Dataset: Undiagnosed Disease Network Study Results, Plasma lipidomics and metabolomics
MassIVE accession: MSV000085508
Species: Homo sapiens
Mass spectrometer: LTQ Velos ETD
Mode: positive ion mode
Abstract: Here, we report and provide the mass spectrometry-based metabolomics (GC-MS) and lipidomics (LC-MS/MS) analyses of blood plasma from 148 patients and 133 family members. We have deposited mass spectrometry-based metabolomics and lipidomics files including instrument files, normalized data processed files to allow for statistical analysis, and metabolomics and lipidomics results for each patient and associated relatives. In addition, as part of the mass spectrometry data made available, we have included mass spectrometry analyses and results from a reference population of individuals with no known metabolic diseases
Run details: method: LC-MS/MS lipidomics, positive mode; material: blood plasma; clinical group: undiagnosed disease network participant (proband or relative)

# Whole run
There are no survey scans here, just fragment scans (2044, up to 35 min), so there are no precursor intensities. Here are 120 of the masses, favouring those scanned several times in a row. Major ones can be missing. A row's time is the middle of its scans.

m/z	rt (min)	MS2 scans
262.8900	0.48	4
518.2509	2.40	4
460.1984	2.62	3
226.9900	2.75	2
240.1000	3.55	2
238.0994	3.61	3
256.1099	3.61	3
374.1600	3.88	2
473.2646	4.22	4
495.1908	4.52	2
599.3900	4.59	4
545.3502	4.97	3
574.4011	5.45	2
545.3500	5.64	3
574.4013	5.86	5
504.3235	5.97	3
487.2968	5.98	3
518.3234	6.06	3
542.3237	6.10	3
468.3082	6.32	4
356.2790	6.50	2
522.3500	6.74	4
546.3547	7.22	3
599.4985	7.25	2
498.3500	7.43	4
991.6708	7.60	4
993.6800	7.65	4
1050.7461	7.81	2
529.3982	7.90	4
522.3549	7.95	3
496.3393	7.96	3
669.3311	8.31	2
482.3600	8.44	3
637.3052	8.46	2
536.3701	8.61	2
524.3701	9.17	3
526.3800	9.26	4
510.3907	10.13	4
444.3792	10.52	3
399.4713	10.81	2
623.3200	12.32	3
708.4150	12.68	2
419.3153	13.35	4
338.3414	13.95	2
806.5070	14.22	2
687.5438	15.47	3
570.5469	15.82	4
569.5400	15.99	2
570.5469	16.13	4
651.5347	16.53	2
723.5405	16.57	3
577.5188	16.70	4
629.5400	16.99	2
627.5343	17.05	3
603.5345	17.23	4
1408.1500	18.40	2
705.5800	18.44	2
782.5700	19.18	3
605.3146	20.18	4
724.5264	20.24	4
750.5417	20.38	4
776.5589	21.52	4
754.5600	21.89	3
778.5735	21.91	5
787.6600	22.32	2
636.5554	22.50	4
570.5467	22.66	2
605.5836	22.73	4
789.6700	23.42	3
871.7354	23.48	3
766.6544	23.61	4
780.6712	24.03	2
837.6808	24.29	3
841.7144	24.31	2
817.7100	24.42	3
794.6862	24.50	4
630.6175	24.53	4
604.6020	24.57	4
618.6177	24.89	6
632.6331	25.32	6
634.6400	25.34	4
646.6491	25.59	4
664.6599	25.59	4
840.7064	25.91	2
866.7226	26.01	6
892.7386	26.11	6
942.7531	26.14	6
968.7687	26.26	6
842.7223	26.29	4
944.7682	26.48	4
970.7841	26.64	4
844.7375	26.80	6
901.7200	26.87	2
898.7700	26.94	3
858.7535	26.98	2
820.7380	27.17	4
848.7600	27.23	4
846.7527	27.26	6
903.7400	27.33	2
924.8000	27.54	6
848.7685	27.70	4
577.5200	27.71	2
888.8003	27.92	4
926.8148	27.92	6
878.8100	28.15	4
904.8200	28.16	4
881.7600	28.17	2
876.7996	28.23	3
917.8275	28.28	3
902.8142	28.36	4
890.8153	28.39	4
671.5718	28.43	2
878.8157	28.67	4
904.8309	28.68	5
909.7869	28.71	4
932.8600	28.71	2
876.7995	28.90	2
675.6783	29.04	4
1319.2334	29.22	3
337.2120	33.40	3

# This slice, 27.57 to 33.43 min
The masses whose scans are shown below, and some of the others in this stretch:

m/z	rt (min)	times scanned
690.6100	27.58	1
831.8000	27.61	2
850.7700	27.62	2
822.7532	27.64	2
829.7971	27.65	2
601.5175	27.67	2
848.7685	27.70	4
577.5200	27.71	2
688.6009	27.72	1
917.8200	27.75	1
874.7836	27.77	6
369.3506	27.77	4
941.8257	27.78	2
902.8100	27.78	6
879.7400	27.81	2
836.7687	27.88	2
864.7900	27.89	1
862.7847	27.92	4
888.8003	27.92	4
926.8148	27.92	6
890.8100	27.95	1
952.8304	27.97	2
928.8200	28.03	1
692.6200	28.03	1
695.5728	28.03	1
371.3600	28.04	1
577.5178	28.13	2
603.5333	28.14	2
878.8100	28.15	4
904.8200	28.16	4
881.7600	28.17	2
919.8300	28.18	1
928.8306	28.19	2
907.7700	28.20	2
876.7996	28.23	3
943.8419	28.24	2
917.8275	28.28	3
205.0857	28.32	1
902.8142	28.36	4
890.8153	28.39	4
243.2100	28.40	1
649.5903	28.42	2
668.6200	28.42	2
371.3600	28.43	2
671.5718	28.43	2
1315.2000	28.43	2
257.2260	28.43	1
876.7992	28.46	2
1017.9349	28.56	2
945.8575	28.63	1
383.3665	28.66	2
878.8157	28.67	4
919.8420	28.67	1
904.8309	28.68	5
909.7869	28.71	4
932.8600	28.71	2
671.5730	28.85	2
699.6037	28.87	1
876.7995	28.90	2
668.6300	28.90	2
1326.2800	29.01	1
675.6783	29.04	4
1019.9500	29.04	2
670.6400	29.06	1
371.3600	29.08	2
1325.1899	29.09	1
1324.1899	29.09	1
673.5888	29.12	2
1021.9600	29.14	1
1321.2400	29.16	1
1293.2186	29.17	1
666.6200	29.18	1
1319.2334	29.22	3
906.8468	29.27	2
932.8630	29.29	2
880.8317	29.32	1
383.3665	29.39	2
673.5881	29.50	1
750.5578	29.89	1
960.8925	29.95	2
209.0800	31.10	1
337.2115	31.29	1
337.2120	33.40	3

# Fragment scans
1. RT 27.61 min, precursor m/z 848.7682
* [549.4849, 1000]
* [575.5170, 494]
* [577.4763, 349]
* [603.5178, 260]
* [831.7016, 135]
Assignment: Tentative composition C53H102NO6+.

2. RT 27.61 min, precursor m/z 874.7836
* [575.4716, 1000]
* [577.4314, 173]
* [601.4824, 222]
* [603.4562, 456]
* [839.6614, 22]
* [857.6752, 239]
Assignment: Tentative composition C55H104NO6+. This scan alone may not settle the call.

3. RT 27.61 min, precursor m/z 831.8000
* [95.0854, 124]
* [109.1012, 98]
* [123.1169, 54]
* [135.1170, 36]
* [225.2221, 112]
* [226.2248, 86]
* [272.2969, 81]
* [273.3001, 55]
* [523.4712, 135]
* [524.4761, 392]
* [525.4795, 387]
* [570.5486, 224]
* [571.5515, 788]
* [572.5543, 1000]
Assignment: Fragments with one fitting formula: 123.1169 C9H15+, 109.1012 C8H13+, 95.0854 C7H11+.

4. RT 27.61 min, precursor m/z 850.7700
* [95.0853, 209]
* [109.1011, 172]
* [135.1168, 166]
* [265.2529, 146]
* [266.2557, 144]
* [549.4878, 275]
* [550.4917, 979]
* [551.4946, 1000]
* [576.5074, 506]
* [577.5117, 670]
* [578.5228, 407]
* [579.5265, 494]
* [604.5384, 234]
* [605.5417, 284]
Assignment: Fragments with one fitting formula: 135.1168 C10H15+, 109.1011 C8H13+, 95.0853 C7H11+.

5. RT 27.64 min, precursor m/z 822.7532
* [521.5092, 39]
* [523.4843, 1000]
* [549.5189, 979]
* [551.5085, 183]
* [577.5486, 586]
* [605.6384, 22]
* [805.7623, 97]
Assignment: Tentative composition C51H100NO6+.

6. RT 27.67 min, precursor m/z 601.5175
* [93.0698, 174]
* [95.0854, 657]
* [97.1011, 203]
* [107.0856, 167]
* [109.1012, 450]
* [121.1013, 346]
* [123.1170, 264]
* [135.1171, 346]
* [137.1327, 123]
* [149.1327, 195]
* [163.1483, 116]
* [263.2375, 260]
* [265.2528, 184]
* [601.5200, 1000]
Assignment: C39H69O4+; most likely C39H70O5 as [M+H-H2O]+. No structure assigned.
Assigned peaks: 93.0698: C7H9+; 95.0854: C7H11+; 97.1011: C7H13+; 107.0856: C8H11+; 109.1012: C8H13+; 121.1013: C9H13+; 123.1170: C9H15+; 135.1171: C10H15+; 137.1327: C10H17+; 149.1327: C11H17+; 163.1483: C12H19+; 263.2375: C18H31O+; 265.2528: C18H33O+; 601.5200: precursor

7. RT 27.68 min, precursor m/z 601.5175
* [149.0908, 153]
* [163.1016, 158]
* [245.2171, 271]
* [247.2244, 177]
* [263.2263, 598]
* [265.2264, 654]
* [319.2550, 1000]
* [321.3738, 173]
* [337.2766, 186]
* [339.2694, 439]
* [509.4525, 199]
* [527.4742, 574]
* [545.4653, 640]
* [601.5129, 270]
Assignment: Tentative composition C39H69O4+. This scan alone may not settle the call. Some main peaks are unassigned, so the spectrum may be mixed.

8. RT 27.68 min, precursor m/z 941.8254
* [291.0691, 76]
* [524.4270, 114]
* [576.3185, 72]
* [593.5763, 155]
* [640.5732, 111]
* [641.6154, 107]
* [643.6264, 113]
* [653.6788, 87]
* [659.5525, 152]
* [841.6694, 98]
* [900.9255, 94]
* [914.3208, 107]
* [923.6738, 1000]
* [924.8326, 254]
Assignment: Ion formula C59H109N2O6+; adduct and structure open. Another ion of the same compound would help confirm this.

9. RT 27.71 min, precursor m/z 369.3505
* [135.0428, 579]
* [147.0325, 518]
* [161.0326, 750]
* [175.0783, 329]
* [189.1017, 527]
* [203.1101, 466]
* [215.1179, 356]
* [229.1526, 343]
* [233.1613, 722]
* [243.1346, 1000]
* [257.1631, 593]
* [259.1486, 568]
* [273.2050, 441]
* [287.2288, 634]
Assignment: Ion formula C27H45+; adduct and structure open. This scan alone may not settle the call. Some main peaks are unassigned, so the spectrum may be mixed.

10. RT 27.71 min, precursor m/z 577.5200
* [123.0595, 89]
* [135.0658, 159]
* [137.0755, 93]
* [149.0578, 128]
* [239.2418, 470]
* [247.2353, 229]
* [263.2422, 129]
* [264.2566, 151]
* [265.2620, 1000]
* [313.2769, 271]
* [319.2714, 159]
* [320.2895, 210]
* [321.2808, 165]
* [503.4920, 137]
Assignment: Ion formula C37H69O4+; adduct and structure open. This scan alone may not settle the call. Some main peaks are unassigned, so the spectrum may be mixed.

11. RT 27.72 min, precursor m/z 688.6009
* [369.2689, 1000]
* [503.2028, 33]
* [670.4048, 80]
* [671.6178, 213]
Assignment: Tentative composition C47H78NO2+. This scan alone may not settle the call.

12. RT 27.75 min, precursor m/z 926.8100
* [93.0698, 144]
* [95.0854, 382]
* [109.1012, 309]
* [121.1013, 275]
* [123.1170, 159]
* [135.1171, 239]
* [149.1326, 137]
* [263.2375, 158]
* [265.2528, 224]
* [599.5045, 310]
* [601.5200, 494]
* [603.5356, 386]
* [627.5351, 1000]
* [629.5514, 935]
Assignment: Tentative composition C59H106NO6+.

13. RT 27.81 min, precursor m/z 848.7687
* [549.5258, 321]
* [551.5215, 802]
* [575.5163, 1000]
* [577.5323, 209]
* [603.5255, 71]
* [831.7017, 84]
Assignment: Ion formula C53H102NO6+; adduct and structure open. This scan alone may not settle the call.

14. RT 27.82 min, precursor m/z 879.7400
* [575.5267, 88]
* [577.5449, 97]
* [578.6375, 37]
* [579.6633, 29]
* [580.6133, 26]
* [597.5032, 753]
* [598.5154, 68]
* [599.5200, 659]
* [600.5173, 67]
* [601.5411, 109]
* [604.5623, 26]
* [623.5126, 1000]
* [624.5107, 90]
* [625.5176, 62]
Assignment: Ion formula C55H100NaO6+; adduct and structure open. This scan alone may not settle the call.

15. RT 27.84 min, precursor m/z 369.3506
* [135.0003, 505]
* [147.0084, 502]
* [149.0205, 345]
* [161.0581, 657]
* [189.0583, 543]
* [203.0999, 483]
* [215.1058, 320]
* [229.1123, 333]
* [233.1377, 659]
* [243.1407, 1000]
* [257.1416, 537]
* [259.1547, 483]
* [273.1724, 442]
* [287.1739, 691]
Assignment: Ion formula C27H45+; adduct and structure open. This scan alone may not settle the call. Some main peaks are unassigned, so the spectrum may be mixed.

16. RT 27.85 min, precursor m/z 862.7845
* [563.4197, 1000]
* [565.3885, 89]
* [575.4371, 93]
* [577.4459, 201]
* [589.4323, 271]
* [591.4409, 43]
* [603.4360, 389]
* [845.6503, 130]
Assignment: Ion formula C54H104NO6+; adduct and structure open. This scan alone may not settle the call. Some main peaks are unassigned, so the spectrum may be mixed.

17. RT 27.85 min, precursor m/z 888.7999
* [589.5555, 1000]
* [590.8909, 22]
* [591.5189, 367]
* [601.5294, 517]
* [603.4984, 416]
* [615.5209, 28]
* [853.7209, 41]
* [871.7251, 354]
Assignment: Ion formula C56H106NO6+; adduct and structure open.
Assigned peaks: 589.5555: C39H73O3+; 603.4984: C38H67O5+

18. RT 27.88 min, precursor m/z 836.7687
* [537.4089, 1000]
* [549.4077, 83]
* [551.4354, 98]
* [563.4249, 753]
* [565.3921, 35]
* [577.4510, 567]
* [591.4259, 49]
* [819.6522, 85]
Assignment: Ion formula C52H102NO6+; adduct and structure open. This scan alone may not settle the call. Some main peaks are unassigned, so the spectrum may be mixed.

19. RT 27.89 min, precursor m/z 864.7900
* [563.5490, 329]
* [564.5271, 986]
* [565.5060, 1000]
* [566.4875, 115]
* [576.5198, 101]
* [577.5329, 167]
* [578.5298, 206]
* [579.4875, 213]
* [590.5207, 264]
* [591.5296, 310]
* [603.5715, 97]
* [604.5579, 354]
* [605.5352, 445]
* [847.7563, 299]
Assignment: Tentative composition C54H104NO6+. The selected precursor is its M+2 isotope peak.

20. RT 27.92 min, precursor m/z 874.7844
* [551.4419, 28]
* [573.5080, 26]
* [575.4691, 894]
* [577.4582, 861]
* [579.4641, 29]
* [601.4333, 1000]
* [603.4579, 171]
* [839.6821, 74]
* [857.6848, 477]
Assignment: Ion formula C55H104NO6+; adduct and structure open. This scan alone may not settle the call. Some main peaks are unassigned, so the spectrum may be mixed.

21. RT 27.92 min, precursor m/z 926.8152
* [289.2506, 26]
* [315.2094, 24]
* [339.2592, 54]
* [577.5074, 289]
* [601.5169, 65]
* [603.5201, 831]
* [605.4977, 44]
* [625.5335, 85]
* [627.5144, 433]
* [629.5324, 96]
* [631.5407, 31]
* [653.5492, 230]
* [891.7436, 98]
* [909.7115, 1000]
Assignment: Ion formula C59H108NO6+; adduct and structure open. This scan alone may not settle the call. Some main peaks are unassigned, so the spectrum may be mixed.

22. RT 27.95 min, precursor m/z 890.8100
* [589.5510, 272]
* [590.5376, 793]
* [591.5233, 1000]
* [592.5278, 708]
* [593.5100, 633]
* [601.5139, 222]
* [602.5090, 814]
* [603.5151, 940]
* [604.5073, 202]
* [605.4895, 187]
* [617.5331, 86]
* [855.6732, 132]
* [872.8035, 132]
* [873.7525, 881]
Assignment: Tentative composition C56H106NO6+. The selected precursor is its M+2 isotope peak.

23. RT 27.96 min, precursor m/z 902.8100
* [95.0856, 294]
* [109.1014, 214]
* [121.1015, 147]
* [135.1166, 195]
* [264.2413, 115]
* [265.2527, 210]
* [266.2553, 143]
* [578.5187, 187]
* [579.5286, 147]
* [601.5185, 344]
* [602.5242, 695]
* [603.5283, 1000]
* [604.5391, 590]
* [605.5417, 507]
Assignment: Tentative composition C57H106NO6+. The selected precursor is its M+2 isotope peak.

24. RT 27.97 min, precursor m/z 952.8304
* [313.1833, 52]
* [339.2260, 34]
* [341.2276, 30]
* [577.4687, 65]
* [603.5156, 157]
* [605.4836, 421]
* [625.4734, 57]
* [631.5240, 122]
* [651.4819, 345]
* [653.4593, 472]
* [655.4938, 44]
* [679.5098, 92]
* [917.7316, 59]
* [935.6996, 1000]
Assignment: Tentative composition C61H110NO6+. Some main peaks are unassigned, so the spectrum may be mixed.

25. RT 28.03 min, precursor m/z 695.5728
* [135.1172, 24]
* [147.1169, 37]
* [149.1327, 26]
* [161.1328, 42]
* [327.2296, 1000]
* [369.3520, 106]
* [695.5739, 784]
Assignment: Probably CE 20:4, C47H76O2, as [M+Na]+.
Assigned peaks: 161.1328: C12H17+; 327.2296: C20H32NaO2+; 369.3520: C27H45+; 695.5739: precursor

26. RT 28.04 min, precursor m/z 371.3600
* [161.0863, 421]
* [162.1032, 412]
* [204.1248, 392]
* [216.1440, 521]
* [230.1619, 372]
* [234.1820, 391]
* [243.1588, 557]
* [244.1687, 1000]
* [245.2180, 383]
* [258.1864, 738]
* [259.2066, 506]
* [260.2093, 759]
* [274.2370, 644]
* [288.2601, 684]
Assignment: Fragments with one fitting formula: 162.1032 C9H12N3+.

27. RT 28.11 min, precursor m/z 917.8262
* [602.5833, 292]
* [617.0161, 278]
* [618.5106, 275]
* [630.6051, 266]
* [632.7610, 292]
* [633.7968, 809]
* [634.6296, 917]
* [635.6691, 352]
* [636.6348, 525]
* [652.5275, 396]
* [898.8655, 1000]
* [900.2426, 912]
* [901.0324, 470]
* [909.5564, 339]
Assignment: Tentative composition C57H109N2O6+. This scan alone may not settle the call.

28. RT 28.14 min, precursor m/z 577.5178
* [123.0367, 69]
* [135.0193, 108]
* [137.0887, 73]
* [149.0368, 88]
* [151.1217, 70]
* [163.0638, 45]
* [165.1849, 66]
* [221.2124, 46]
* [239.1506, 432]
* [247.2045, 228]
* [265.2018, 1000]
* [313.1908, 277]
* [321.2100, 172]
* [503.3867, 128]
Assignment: Ion formula C37H69O4+; adduct and structure open. This scan alone may not settle the call. Some main peaks are unassigned, so the spectrum may be mixed.

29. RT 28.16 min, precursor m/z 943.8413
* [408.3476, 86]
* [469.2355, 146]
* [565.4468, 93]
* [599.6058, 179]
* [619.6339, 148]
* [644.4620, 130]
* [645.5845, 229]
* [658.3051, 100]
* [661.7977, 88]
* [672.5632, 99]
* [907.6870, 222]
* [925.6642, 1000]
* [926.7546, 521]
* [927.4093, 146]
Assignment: Tentative composition C59H111N2O6+. Another ion of the same compound would help confirm this.

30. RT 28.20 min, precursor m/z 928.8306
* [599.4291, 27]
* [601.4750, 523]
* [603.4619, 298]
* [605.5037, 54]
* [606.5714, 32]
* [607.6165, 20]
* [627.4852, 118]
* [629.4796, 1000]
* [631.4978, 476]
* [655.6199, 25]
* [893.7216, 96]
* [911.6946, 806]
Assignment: Ion formula C59H110NO6+; adduct and structure open. This scan alone may not settle the call. Some main peaks are unassigned, so the spectrum may be mixed.

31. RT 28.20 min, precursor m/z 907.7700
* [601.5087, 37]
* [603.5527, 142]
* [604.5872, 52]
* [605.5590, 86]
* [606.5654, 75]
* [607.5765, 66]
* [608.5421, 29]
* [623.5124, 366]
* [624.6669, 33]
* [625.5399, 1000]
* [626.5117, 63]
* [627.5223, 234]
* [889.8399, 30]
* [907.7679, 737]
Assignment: C57H104NaO6+; most likely C57H104O6 as [M+Na]+. No structure assigned. Likely class: Glycerolipids. This scan alone may not settle the call.

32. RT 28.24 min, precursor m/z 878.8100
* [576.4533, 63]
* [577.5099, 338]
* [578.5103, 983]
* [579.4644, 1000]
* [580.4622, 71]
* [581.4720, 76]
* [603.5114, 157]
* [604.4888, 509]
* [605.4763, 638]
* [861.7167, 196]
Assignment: Tentative composition C55H106NO6+. The selected precursor is its M+2 isotope peak.

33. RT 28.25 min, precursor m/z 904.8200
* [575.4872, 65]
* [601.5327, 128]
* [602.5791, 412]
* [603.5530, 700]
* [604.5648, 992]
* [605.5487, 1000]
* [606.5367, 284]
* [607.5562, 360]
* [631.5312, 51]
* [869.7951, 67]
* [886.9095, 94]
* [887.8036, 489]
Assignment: Tentative composition C57H108NO6+. The selected precursor is its M+2 isotope peak.

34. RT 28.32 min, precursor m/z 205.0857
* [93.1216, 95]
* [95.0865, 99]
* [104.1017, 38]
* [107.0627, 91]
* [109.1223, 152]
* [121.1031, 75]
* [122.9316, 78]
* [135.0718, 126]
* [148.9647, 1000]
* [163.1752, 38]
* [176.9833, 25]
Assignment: Ion formula C12H13O3+; adduct and structure open. This scan alone may not settle the call. Some main peaks are unassigned, so the spectrum may be mixed.

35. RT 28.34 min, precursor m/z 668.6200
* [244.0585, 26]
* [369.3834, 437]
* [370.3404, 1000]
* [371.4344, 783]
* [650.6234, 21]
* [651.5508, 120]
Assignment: Tentative composition C41H82NO5+. This scan alone may not settle the call.

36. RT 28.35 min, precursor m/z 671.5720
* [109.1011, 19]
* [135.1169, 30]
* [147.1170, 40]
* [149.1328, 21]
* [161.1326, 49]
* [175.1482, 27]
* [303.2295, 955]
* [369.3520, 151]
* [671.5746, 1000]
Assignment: Tentative: CE 18:2 (C45H76O2, [M+Na]+). The chain is known only by its carbons and double bonds.
Assigned peaks: 161.1326: C12H17+; 303.2295: C18H32NaO2+; 369.3520: C27H45+; 671.5746: precursor

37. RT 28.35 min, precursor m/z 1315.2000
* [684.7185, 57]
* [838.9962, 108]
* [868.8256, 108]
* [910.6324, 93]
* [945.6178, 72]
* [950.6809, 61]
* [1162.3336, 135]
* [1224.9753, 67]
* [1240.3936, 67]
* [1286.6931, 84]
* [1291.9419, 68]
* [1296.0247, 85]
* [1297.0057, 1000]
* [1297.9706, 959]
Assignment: Ion formula C90H156NO4+; adduct and structure open. Another ion of the same compound would help confirm this. Some main peaks are unassigned, so the spectrum may be mixed.

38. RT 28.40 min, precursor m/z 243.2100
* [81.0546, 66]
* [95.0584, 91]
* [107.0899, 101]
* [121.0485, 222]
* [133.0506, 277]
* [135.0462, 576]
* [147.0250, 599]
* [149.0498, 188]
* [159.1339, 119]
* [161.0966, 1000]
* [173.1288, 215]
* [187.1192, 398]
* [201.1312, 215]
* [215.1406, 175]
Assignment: Ion formula C18H27+; adduct and structure open. This scan alone may not settle the call. Some main peaks are unassigned, so the spectrum may be mixed.

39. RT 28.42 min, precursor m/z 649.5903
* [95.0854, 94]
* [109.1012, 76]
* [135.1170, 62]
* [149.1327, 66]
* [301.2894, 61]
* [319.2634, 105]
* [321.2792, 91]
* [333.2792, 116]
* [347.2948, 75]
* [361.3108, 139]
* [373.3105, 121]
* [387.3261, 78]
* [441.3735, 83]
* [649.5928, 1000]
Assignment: Elutes with scan 36, and together they fit one molecule, C45H76O2, as [M+Na]+ there and [M+H]+ here. A weak lead: CE 18:2, C45H76O2, [M+H]+.
Assigned peaks: 95.0854: C7H11+; 109.1012: C8H13+; 135.1170: C10H15+; 149.1327: C11H17+; 301.2894: C22H37+; 319.2634: C21H35O2+; 321.2792: C21H37O2+; 333.2792: C22H37O2+; 347.2948: C23H39O2+; 361.3108: C24H41O2+; 373.3105: C25H41O2+; 387.3261: C26H43O2+; 441.3735: C30H49O2+; 649.5928: precursor

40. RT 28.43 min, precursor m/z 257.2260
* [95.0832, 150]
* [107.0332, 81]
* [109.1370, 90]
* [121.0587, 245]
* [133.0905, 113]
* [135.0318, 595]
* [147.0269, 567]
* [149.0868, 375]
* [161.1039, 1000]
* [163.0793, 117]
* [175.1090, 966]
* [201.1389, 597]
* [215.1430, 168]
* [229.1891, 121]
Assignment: Ion formula C19H29+; adduct and structure open. This scan alone may not settle the call. Some main peaks are unassigned, so the spectrum may be mixed.

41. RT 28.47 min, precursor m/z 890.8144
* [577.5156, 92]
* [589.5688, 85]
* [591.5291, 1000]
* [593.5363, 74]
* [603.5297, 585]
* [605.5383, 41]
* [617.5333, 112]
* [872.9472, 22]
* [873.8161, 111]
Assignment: Ion formula C56H108NO6+; adduct and structure open.

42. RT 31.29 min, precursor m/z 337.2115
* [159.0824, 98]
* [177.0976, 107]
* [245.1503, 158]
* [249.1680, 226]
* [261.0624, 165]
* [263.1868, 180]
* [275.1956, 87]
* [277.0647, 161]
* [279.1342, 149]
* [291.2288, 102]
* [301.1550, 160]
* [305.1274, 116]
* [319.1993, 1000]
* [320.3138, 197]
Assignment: Tentative composition C18H29N2O4+.

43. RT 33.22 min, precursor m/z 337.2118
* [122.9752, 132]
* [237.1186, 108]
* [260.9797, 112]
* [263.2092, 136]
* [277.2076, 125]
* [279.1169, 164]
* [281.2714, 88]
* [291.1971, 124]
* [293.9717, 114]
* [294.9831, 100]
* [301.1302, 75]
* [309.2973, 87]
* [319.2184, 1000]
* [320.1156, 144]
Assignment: Tentative composition C18H29N2O4+. Some main peaks are unassigned, so the spectrum may be mixed.

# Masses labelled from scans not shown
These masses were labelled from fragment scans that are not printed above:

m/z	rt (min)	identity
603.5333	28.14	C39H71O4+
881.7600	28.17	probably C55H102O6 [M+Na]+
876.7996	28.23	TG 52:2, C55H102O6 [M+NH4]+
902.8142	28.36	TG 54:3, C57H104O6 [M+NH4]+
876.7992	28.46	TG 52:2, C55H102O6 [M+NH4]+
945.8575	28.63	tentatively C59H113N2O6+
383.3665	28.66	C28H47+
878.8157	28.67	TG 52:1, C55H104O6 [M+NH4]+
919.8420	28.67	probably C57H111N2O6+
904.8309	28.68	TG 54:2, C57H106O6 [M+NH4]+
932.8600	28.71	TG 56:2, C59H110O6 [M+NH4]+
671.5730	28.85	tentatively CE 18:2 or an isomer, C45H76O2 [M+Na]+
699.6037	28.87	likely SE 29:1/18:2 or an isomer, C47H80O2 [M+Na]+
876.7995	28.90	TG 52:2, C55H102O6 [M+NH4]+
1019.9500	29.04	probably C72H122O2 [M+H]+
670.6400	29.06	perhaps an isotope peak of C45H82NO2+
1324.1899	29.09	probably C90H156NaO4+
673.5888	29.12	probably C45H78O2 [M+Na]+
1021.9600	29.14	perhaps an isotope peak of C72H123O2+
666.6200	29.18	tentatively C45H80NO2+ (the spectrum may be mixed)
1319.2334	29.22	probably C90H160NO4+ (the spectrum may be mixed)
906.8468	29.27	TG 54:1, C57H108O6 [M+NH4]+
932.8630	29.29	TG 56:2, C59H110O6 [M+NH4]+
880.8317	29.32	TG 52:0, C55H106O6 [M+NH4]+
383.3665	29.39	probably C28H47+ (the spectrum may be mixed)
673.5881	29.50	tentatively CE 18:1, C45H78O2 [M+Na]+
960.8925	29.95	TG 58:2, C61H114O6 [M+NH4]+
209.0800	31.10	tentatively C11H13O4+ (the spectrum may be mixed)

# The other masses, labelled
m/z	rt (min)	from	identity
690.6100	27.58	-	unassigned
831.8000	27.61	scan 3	unassigned
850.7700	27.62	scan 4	unassigned
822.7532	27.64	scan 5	tentatively C51H100NO6+
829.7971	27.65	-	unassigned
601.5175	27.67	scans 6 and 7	probably C39H70O5 [M+H-H2O]+
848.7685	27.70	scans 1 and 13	tentatively C53H102NO6+
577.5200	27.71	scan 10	probably C37H69O4+ (the spectrum may be mixed)
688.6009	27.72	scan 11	tentatively C47H78NO2+
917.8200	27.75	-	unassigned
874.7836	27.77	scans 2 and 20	tentatively C55H104NO6+
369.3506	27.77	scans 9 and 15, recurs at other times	probably C27H45+ (the spectrum may be mixed) (perhaps background, or a peak's tail)
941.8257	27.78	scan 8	probably C59H109N2O6+
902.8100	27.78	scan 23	perhaps an isotope peak of C57H106NO6+
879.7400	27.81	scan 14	probably C55H100NaO6+
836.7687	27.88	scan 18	probably C52H102NO6+ (the spectrum may be mixed)
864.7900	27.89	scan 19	perhaps an isotope peak of C54H104NO6+
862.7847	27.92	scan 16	probably C54H104NO6+ (the spectrum may be mixed)
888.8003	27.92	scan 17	C56H106NO6+
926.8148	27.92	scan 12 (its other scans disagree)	perhaps an isotope peak of C59H106NO6+
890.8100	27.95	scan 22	perhaps an isotope peak of C56H106NO6+
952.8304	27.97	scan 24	tentatively C61H110NO6+ (the spectrum may be mixed)
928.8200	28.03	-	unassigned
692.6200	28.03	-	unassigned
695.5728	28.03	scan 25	likely CE 20:4, C47H76O2 [M+Na]+
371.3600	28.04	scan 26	unassigned
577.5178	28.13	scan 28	probably C37H69O4+ (the spectrum may be mixed)
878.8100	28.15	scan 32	perhaps an isotope peak of C55H106NO6+
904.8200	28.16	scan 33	perhaps an isotope peak of C57H108NO6+
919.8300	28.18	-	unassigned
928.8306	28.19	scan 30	probably C59H110NO6+ (the spectrum may be mixed)
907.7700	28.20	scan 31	probably C57H104O6 [M+Na]+
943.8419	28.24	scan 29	tentatively C59H111N2O6+
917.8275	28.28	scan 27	tentatively C57H109N2O6+
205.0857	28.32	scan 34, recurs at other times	probably C12H13O3+ (the spectrum may be mixed) (perhaps background, or a peak's tail)
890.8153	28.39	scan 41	probably C56H108NO6+
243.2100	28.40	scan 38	probably C18H27+ (the spectrum may be mixed)
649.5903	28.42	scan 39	tentatively CE 18:2, C45H76O2 [M+H]+
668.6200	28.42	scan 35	tentatively C41H82NO5+
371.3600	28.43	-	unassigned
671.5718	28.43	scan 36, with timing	probably [M+Na]+ of the molecule that gives 649.5903 (tentatively CE 18:2)
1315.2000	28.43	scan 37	probably C90H156NO4+ (the spectrum may be mixed)
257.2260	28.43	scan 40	probably C19H29+ (the spectrum may be mixed)
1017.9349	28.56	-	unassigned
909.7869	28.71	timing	probably [M+Na]+ of the molecule that gives 904.8309 (TG 54:2)
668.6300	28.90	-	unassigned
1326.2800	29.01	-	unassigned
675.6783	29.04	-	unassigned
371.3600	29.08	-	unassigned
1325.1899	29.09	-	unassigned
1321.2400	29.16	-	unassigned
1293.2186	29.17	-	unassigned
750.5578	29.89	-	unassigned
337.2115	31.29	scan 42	tentatively C18H29N2O4+
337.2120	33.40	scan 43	tentatively C18H29N2O4+ (the spectrum may be mixed)

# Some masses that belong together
- At 28.42 min, 2 masses probably come from one molecule, tentatively CE 18:2 (C45H76O2): 649.5903 [M+H]+ and 671.5718 [M+Na]+.
- At 28.68 min, 2 masses probably come from one molecule, TG 54:2 (C57H106O6): 904.8309 [M+NH4]+ and 909.7869 [M+Na]+.